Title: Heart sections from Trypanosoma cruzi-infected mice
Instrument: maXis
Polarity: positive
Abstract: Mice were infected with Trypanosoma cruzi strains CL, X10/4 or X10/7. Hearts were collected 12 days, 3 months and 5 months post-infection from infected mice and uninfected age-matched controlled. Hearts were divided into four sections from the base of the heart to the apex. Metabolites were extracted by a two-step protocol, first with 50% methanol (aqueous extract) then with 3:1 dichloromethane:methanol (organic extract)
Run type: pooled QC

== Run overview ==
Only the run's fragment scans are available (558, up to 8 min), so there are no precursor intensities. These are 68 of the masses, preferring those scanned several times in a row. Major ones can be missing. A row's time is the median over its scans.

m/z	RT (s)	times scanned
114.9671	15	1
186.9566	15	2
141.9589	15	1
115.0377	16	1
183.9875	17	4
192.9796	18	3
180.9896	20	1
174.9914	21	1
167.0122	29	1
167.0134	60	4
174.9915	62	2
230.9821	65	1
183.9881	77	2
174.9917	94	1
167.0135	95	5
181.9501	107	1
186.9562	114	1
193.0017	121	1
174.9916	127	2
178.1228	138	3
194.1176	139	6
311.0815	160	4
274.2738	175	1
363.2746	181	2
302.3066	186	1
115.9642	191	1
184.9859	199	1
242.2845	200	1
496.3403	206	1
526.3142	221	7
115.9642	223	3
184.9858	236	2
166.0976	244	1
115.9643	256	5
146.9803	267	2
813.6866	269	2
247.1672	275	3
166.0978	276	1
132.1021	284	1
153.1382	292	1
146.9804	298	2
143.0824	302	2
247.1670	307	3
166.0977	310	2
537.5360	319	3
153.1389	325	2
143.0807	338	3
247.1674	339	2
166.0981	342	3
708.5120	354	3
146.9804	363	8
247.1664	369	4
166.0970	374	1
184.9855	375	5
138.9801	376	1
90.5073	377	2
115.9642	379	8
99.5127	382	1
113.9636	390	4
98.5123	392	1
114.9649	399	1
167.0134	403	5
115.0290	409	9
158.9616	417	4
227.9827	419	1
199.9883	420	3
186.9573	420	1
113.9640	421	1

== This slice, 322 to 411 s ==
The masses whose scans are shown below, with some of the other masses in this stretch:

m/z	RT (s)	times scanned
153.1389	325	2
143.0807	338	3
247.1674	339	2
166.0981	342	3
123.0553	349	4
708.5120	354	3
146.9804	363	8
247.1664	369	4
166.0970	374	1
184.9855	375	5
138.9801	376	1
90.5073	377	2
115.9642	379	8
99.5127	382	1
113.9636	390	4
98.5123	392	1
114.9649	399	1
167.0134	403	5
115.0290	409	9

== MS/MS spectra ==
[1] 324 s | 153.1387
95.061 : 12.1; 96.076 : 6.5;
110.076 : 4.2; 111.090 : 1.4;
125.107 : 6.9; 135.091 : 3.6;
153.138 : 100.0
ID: Composition C9H17N2+; not identified further. A better scan would help confirm this.
Fragment ions:
  95.061: C5H7N2+
  125.107: C7H13N2+
  153.138: C9H17N2+ precursor

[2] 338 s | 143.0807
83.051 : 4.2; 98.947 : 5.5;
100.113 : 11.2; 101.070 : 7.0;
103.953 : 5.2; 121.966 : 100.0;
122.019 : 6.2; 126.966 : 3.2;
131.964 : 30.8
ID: Reads as inorganic or metal-containing ion.

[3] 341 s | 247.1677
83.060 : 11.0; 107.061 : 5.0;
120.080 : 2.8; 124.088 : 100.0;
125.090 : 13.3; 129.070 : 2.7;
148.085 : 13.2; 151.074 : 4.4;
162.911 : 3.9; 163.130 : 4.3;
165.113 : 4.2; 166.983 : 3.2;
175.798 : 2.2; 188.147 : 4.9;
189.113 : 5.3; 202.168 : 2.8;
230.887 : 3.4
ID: Tentative composition C12H19N6+.
Fragment ions:
  83.060: C4H7N2+
  107.061: C6H7N2+
  124.088: C6H10N3+
  165.113: C8H13N4+
  189.113: C10H13N4+

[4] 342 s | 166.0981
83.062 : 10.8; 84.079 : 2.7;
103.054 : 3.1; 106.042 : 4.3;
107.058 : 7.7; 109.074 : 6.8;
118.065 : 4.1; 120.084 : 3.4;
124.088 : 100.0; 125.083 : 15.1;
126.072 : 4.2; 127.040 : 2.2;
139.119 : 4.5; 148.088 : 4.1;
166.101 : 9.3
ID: Ion C8H12N3O+, likely [M+H]+ of C8H11N3O; structure open.
Fragment ions:
  83.062: C4H7N2+
  124.088: C6H10N3+
  148.088: C8H10N3+
Ranked candidates for C8H11N3O [M+H]+:
  N-(2,5-dimethylpyrimidin-4-yl)acetamide, CC(=O)Nc1nc(C)ncc1C (in silico), p=0.09
  CC(=O)Nc1cnc(C)nc1C (in silico), p=0.04
  CC(=O)Nc1nc(C)cnc1C (in silico), p=0.04
  none of these, p=0.83

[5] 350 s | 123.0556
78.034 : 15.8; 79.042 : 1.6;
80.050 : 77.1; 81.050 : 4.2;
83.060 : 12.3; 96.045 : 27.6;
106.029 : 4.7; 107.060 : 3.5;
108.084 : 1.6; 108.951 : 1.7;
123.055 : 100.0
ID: Likely Nicotinamide, NC(=O)c1cccnc1 (C6H6N2O, [M+H]+). Class: Pyridines and derivatives.
Fragment ions:
  78.034: C5H4N+
  80.050: C5H6N+
  96.045: C5H6NO+
  106.029: C6H4NO+
  123.055: C6H7N2O+ precursor
Ranked candidates for C6H6N2O [M+H]+:
  Nicotinamide, NC(=O)c1cccnc1, p=0.89
  none of these, p=0.11

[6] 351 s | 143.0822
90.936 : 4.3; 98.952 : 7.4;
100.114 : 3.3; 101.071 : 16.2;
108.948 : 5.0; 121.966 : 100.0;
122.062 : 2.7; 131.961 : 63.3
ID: Tentative composition C6H11N2O2+. Some main peaks are unassigned, so the spectrum may be mixed.

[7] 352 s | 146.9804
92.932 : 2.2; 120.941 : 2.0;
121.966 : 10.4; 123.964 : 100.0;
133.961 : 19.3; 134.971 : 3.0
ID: Reads as inorganic or metal-containing ion.

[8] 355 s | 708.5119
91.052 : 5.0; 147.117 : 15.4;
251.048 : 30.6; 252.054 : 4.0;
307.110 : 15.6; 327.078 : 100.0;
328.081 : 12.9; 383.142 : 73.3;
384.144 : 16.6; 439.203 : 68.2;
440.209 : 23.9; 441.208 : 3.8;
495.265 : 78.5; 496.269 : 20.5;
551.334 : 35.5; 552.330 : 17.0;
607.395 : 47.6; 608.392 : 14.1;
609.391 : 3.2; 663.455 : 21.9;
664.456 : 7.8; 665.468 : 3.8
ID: Mass differences fit C2H7N to 663.455. By mass alone: 147.117 C11H15+. Formula: undetermined. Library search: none.

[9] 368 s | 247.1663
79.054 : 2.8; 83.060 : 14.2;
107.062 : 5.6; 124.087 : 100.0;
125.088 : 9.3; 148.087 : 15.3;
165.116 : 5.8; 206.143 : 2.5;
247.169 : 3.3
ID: Tentative composition C12H19N6+.
Fragment ions:
  83.060: C4H7N2+
  107.062: C6H7N2+
  124.087: C6H10N3+
  148.087: C8H10N3+
  247.169: C12H19N6+ precursor

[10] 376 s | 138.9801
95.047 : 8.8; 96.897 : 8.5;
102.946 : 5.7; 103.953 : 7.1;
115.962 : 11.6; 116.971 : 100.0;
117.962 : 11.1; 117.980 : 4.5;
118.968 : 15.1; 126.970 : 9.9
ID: Reads as inorganic or metal-containing ion.

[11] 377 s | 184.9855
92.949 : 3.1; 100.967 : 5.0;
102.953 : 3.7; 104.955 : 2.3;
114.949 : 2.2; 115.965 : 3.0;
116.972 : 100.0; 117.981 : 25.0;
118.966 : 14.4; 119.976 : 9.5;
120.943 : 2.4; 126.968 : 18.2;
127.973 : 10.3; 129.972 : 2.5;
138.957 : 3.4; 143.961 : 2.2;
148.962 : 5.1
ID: Reads as inorganic or metal-containing ion.

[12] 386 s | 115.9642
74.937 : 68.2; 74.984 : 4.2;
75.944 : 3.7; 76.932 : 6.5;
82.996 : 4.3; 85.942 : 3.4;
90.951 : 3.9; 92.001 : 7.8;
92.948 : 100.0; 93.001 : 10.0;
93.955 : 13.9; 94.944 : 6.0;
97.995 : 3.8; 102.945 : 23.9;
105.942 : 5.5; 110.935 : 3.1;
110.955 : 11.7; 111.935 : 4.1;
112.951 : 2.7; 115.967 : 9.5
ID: Reads as inorganic or metal-containing ion.

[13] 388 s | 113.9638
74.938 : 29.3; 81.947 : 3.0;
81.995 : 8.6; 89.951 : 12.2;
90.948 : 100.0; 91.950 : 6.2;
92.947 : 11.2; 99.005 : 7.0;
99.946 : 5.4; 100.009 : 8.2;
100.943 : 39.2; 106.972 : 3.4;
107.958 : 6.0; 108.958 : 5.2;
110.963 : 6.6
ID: Reads as inorganic or metal-containing ion.

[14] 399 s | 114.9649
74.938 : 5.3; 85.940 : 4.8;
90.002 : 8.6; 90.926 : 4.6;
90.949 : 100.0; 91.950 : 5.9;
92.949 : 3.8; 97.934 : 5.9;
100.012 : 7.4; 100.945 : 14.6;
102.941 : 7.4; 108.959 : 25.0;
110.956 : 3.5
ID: Reads as inorganic or metal-containing ion.

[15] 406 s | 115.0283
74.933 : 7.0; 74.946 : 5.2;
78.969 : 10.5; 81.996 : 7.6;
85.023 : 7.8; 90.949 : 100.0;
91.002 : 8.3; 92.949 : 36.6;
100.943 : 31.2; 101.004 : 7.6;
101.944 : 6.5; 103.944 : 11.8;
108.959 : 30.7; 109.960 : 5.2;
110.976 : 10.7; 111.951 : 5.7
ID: Reads as inorganic or metal-containing ion. A better scan would help confirm this.

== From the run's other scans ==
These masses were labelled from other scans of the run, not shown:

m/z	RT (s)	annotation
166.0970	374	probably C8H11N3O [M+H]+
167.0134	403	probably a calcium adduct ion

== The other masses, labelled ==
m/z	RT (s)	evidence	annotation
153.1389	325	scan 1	probably C9H17N2+
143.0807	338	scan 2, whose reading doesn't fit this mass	unlabelled
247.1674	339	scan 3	tentatively C12H19N6+
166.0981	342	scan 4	probably C8H11N3O [M+H]+
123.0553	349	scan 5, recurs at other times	likely Nicotinamide, C6H6N2O [M+H]+ (perhaps background, or a peak's tail)
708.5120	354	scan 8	unlabelled
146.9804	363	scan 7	probably an inorganic or metal-containing ion
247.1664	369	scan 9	tentatively C12H19N6+
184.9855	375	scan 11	probably an inorganic or metal-containing ion
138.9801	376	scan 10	probably an inorganic or metal-containing ion
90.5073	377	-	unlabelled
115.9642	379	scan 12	probably an inorganic or metal-containing ion
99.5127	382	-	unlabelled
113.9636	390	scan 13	probably an inorganic or metal-containing ion
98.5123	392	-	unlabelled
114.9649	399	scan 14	probably an inorganic or metal-containing ion
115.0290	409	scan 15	probably an inorganic or metal-containing ion